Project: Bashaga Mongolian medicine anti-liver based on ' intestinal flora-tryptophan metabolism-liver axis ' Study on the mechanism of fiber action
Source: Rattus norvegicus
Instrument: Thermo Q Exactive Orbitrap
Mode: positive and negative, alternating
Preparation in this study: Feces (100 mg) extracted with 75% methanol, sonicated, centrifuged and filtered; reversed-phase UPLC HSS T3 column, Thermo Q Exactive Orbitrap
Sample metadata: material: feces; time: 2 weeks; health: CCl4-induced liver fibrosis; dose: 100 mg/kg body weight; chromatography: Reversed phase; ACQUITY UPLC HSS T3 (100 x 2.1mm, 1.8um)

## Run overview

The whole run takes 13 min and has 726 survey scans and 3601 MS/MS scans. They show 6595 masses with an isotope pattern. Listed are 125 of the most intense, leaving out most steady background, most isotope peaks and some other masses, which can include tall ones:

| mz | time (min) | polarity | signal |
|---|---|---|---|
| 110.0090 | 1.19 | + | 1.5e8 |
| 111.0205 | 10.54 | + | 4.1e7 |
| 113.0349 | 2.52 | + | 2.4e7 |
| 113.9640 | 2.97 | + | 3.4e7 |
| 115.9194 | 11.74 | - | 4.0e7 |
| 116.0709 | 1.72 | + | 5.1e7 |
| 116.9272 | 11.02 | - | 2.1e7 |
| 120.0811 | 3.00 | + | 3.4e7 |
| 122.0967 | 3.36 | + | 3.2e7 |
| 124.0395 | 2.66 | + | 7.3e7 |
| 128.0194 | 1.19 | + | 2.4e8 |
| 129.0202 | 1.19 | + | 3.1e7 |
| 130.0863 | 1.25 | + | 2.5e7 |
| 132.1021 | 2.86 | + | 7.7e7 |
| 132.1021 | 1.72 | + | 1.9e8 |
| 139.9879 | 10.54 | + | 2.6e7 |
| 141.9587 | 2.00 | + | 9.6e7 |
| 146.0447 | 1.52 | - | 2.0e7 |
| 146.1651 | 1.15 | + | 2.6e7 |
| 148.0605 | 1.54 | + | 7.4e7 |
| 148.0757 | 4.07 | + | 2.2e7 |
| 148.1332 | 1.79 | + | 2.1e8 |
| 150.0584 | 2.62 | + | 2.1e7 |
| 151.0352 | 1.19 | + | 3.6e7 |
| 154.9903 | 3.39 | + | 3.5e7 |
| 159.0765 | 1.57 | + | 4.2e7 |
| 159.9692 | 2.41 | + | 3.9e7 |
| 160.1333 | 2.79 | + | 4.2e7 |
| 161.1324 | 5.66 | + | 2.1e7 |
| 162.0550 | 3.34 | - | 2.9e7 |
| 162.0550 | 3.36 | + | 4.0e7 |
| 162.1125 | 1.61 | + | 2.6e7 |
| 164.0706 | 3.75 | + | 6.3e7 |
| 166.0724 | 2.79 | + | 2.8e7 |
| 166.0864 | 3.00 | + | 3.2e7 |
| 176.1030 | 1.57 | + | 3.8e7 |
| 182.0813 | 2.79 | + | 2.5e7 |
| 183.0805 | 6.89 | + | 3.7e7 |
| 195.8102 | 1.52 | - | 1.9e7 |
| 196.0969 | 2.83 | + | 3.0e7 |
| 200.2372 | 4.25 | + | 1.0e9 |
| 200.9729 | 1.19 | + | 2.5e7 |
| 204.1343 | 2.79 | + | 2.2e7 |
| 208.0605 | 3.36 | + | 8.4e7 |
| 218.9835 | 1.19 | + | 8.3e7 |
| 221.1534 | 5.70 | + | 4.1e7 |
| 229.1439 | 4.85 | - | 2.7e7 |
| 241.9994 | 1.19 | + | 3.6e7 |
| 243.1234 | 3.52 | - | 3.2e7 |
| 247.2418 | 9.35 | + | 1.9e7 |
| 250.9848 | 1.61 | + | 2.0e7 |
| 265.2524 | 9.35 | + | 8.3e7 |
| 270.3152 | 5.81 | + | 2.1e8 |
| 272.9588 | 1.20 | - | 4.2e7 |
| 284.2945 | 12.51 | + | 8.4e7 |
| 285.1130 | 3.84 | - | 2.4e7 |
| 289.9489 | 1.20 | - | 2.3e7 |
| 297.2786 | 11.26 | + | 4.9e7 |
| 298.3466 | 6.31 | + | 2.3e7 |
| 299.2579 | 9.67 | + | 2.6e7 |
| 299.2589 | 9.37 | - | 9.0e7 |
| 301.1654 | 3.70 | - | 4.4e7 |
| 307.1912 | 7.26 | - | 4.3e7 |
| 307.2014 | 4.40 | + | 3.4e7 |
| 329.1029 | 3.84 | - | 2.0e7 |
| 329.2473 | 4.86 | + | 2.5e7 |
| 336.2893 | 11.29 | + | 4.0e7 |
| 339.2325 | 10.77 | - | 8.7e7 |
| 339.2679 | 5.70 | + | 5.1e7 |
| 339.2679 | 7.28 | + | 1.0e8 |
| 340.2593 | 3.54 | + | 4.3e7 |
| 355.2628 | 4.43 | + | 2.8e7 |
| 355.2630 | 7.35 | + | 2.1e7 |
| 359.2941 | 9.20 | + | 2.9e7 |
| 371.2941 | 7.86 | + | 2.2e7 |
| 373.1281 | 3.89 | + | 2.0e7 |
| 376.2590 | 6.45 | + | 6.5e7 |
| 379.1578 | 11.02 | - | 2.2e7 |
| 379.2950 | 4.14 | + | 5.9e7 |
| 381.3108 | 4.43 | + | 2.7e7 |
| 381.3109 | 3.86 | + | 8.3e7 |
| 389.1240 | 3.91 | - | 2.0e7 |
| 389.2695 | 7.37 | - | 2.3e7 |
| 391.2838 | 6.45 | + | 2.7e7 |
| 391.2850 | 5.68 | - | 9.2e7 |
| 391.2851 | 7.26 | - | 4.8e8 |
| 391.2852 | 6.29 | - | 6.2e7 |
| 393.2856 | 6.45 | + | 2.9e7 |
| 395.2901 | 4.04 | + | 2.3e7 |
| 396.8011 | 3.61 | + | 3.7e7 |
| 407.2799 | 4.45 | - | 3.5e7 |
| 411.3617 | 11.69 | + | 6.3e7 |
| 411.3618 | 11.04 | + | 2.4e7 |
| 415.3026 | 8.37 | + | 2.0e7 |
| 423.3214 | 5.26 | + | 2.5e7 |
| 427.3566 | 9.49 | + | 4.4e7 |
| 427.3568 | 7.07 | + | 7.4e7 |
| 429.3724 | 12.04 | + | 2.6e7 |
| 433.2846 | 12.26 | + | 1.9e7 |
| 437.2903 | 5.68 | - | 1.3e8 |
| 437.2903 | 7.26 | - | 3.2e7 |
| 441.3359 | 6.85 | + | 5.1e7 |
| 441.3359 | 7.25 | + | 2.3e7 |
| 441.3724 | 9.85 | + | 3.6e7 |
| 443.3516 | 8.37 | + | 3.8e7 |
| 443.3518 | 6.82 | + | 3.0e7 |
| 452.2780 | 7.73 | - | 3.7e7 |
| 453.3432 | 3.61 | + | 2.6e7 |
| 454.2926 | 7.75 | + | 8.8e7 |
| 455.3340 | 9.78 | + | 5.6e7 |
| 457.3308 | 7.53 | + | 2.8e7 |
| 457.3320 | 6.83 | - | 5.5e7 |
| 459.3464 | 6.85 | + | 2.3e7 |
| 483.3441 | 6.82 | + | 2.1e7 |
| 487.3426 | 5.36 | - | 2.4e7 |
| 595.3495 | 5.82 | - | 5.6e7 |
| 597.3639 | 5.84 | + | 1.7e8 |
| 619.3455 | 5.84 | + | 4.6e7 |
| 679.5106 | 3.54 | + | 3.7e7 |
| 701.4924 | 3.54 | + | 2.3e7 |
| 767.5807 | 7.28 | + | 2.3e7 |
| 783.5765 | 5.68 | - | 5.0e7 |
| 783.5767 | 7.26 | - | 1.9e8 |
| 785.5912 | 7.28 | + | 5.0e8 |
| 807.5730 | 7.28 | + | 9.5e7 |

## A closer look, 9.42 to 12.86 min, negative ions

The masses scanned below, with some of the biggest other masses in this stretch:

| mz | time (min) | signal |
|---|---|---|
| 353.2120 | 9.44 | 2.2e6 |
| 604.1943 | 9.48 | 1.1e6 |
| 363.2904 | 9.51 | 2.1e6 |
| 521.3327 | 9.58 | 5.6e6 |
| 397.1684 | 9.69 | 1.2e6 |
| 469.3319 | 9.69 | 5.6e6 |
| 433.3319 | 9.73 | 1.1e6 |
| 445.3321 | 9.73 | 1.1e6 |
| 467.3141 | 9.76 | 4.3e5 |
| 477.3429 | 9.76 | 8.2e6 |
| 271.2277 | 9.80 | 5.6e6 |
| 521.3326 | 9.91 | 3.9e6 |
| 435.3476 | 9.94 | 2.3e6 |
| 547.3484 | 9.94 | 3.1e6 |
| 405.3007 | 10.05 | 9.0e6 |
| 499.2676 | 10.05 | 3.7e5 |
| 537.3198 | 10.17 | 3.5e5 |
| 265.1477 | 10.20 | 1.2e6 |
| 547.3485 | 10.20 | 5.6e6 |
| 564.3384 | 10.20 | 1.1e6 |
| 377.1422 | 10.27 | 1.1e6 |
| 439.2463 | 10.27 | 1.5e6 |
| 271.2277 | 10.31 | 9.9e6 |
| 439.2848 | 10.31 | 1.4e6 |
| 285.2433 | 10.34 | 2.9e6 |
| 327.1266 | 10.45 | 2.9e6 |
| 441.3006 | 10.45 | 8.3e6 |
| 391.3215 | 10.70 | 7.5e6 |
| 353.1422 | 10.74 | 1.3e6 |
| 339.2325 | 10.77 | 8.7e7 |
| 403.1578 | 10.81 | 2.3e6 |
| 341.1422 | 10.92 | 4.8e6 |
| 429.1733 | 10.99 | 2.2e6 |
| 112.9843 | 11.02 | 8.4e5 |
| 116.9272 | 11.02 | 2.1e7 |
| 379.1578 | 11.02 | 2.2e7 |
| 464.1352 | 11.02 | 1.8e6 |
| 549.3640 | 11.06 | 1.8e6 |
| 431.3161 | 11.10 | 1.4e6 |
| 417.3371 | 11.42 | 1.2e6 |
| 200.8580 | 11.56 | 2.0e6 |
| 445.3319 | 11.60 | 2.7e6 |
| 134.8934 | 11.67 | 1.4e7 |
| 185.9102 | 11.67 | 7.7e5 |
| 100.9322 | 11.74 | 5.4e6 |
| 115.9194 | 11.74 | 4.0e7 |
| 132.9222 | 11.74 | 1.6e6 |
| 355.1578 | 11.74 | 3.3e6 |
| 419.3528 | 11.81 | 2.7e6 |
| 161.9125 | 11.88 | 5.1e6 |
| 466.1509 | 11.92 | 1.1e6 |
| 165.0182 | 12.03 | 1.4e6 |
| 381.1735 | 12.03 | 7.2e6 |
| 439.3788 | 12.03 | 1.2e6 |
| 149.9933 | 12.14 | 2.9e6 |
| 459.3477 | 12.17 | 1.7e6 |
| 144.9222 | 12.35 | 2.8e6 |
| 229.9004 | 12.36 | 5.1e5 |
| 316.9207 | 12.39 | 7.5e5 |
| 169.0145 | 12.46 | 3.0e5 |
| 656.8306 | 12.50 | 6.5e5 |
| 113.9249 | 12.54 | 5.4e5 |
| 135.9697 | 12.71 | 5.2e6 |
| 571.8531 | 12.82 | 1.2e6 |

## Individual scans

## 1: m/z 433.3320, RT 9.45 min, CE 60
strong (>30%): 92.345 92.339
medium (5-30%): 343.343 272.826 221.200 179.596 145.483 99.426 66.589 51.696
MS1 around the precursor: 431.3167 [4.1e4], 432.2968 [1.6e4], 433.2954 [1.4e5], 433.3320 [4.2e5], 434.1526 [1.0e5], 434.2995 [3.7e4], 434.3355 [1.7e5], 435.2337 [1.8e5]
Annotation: Best ion formula, uncertain: C27H45O4-. Much of the strong signal is not assigned to this ion.

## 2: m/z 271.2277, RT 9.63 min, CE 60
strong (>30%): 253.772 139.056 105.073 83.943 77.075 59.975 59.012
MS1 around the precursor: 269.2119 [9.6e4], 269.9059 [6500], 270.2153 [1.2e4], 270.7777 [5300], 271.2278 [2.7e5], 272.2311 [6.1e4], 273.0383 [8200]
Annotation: Best ion formula, uncertain: C16H31O3-. Much of the strong signal is not assigned to this ion.

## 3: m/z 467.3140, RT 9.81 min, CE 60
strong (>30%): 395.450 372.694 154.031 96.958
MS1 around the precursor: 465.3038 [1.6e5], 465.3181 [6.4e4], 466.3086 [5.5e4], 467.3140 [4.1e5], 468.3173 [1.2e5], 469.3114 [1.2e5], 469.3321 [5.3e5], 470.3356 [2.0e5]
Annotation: Best ion formula, uncertain: C28H44NaO4-. Another ion of the same compound would help confirm this. Much of the strong signal is not assigned to this ion.

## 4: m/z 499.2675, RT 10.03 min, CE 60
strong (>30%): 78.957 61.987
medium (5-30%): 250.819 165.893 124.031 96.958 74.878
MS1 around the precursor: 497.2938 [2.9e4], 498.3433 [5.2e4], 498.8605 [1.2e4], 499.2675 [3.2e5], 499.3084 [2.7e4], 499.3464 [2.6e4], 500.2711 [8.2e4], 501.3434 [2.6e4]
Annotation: Best ion formula, uncertain: C22H44O10P-. Another ion of the same compound would help confirm this. Much of the strong signal is not assigned to this ion.

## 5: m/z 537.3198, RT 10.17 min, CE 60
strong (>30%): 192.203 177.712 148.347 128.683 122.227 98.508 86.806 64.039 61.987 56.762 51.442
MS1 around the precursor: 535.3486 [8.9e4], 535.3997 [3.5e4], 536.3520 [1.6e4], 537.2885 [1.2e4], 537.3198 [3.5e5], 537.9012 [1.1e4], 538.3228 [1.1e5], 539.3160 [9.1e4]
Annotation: Best ion formula, uncertain: C31H46NaO6-. Another ion of the same compound would help confirm this. Much of the strong signal is not assigned to this ion.

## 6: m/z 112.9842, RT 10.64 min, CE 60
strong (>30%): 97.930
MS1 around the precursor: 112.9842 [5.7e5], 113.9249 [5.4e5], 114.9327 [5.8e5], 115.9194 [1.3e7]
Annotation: Reads as inorganic or metal-containing ion. (p = 0.65)

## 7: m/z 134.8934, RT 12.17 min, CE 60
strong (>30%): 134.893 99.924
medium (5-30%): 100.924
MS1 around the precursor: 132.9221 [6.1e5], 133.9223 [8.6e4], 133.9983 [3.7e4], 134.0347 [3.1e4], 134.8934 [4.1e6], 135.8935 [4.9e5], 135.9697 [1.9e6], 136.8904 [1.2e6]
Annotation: Reads as inorganic or metal-containing ion. (p = 0.80)

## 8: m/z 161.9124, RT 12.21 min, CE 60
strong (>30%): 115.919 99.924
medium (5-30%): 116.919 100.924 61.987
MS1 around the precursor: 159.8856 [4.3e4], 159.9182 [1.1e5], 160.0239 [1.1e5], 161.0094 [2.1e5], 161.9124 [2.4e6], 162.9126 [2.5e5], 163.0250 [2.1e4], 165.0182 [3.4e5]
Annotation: Reads as inorganic or metal-containing ion. (p = 0.80)

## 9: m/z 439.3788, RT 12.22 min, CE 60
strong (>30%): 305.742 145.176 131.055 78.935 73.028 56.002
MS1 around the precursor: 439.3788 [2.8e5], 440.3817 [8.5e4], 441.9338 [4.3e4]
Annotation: C27H51O4-; most likely C27H52O4 as [M-H]-. No structure assigned. Much of the strong signal is not assigned to this ion.

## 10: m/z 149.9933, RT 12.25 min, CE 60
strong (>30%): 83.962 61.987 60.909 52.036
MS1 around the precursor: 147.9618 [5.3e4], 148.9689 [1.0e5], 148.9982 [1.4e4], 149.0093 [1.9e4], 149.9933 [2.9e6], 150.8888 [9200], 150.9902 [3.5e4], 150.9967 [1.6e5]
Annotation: Reads as inorganic or metal-containing ion. (p = 0.65)

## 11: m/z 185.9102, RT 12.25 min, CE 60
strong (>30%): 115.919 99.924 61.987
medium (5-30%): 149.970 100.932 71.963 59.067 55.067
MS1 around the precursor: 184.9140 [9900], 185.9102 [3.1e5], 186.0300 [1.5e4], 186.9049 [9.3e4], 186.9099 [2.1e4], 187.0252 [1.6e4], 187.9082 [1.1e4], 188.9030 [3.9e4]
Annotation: Reads as inorganic or metal-containing ion. (p = 0.80)

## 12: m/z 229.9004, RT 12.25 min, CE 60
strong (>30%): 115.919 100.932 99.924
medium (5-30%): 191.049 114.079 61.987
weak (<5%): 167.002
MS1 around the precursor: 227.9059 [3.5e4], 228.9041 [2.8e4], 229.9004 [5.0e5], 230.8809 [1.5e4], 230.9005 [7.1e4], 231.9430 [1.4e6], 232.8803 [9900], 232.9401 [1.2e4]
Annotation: Reads as inorganic or metal-containing ion. (p = 0.80)

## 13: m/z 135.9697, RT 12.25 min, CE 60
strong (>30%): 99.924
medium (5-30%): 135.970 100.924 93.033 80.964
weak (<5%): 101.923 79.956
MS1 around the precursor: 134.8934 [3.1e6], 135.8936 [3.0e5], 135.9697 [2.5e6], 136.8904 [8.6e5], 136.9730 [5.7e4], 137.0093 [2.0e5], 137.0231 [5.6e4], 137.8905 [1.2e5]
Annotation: Reads as inorganic or metal-containing ion. (p = 0.80)

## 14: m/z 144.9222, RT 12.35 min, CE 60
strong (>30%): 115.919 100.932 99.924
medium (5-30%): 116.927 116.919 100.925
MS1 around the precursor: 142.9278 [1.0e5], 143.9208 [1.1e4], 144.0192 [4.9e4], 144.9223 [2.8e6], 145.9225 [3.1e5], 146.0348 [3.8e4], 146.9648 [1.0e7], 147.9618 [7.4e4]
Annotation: Reads as inorganic or metal-containing ion. (p = 0.80)

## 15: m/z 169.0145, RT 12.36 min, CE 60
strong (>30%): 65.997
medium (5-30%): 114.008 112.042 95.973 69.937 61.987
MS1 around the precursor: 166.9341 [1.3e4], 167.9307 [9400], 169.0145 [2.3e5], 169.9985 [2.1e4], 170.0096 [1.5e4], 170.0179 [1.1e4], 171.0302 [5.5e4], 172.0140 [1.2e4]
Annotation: Composition C7H5O5-; not identified further. A better scan would help confirm this.

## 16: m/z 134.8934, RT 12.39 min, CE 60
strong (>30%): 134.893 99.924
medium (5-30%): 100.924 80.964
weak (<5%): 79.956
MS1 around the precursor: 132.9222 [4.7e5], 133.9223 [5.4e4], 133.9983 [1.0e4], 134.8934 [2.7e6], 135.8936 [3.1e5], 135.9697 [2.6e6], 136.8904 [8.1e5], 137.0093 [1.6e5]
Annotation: Reads as inorganic or metal-containing ion. (p = 0.80)

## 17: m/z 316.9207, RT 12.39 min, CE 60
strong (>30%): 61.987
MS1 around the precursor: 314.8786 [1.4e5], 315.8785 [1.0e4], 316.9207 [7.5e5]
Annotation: Best ion formula, uncertain: C7H8ClO6P2S-. Much of the strong signal is not assigned to this ion.

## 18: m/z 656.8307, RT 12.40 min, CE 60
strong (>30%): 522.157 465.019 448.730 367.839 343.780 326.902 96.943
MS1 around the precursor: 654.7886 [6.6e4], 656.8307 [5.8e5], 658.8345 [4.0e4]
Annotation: Reads as inorganic or metal-containing ion. (p = 0.65)

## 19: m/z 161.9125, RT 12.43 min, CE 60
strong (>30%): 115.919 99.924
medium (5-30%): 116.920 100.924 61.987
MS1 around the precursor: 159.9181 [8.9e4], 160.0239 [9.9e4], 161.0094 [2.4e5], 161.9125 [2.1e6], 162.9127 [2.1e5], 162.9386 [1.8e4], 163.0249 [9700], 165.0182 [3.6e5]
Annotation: Reads as inorganic or metal-containing ion. (p = 0.80)

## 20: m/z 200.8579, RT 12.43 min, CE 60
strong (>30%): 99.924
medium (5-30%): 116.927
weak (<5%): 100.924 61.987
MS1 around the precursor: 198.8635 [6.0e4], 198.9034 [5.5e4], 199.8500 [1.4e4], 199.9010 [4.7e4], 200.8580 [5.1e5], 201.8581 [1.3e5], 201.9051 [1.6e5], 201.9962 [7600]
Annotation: Reads as inorganic or metal-containing ion. (p = 0.80)

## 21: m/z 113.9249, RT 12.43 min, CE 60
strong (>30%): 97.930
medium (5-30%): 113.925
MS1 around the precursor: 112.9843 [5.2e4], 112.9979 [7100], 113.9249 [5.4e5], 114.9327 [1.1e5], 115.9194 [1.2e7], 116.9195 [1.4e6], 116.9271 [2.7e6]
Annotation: Reads as inorganic or metal-containing ion. (p = 0.65)

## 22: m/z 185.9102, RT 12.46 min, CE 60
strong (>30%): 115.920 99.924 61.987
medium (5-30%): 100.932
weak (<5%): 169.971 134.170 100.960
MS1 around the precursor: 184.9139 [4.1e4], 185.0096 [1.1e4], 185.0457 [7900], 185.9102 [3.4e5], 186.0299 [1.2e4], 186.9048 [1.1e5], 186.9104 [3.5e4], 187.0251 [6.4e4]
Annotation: Reads as inorganic or metal-containing ion. (p = 0.80)

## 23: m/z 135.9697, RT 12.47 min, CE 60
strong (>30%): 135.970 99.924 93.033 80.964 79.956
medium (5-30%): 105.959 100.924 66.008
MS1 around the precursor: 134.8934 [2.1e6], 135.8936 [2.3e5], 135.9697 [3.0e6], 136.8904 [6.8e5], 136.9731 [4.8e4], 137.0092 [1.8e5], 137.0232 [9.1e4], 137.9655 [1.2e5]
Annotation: Reads as inorganic or metal-containing ion. (p = 0.80)

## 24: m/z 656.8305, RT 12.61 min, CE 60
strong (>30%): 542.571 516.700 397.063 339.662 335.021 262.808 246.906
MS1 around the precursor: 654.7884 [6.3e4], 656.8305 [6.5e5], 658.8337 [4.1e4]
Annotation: Reads as inorganic or metal-containing ion. (p = 0.65)

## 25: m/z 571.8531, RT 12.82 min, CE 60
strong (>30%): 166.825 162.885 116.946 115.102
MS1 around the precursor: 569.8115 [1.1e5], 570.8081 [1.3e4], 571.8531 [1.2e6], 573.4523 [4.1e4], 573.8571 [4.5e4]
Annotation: Reads as inorganic or metal-containing ion. (p = 0.65)

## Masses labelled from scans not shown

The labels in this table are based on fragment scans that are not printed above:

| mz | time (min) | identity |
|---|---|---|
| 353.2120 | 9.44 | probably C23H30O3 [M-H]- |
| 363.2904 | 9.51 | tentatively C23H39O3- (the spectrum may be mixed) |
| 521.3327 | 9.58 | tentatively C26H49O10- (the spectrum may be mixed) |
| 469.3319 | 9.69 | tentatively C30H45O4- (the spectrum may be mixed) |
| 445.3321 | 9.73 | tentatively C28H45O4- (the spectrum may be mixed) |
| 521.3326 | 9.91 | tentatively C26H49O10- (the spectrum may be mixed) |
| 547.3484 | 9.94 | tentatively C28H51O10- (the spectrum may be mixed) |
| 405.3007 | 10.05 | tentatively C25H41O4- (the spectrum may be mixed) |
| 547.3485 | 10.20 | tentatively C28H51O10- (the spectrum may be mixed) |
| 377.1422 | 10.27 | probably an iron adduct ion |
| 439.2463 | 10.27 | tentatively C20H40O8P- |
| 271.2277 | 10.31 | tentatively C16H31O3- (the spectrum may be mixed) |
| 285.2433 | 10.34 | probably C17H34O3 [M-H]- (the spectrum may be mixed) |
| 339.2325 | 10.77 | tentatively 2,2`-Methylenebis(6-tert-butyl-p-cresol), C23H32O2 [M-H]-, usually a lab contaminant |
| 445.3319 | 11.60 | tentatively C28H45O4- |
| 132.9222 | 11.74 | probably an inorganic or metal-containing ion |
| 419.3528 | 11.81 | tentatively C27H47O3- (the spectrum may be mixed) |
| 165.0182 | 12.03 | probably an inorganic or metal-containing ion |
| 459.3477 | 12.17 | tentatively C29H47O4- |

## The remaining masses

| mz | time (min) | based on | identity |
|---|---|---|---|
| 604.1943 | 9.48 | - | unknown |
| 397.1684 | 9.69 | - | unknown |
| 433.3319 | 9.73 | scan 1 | tentatively C27H45O4- (the spectrum may be mixed) |
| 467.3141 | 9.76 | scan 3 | tentatively C28H44NaO4- (the spectrum may be mixed) |
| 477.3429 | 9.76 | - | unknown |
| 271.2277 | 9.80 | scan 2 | tentatively C16H31O3- (the spectrum may be mixed) |
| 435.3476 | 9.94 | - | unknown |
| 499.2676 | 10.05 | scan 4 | tentatively C22H44O10P- (the spectrum may be mixed) |
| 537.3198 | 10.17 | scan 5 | tentatively C31H46NaO6- (the spectrum may be mixed) |
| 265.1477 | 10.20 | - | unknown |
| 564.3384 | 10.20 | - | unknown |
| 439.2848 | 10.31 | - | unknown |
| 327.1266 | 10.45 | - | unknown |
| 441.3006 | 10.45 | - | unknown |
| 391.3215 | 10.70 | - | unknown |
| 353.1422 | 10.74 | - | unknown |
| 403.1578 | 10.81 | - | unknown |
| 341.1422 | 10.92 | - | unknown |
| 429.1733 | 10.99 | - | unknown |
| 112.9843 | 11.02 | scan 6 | probably an inorganic or metal-containing ion |
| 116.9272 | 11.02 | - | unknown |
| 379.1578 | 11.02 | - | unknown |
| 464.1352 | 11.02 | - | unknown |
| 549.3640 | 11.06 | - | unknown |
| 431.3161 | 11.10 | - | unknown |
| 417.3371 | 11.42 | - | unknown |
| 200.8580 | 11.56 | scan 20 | probably an inorganic or metal-containing ion |
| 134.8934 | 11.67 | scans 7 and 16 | probably an inorganic or metal-containing ion |
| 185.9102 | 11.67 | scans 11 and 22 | probably an inorganic or metal-containing ion |
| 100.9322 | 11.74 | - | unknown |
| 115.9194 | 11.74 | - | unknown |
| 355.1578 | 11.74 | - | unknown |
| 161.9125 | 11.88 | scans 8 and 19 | probably an inorganic or metal-containing ion |
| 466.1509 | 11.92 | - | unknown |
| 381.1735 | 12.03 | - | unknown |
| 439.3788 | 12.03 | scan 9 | probably C27H52O4 [M-H]- (the spectrum may be mixed) |
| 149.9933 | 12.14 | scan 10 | probably an inorganic or metal-containing ion |
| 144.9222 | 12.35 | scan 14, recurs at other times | probably an inorganic or metal-containing ion (perhaps background, or a peak's tail) |
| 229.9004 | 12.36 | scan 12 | probably an inorganic or metal-containing ion |
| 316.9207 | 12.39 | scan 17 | tentatively C7H8ClO6P2S- (the spectrum may be mixed) |
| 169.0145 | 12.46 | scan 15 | probably C7H5O5- |
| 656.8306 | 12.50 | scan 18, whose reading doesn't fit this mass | unknown |
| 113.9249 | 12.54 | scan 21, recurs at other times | probably an inorganic or metal-containing ion (perhaps background, or a peak's tail) |
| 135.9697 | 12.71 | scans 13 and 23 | probably an inorganic or metal-containing ion |
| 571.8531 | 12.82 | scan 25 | probably an inorganic or metal-containing ion |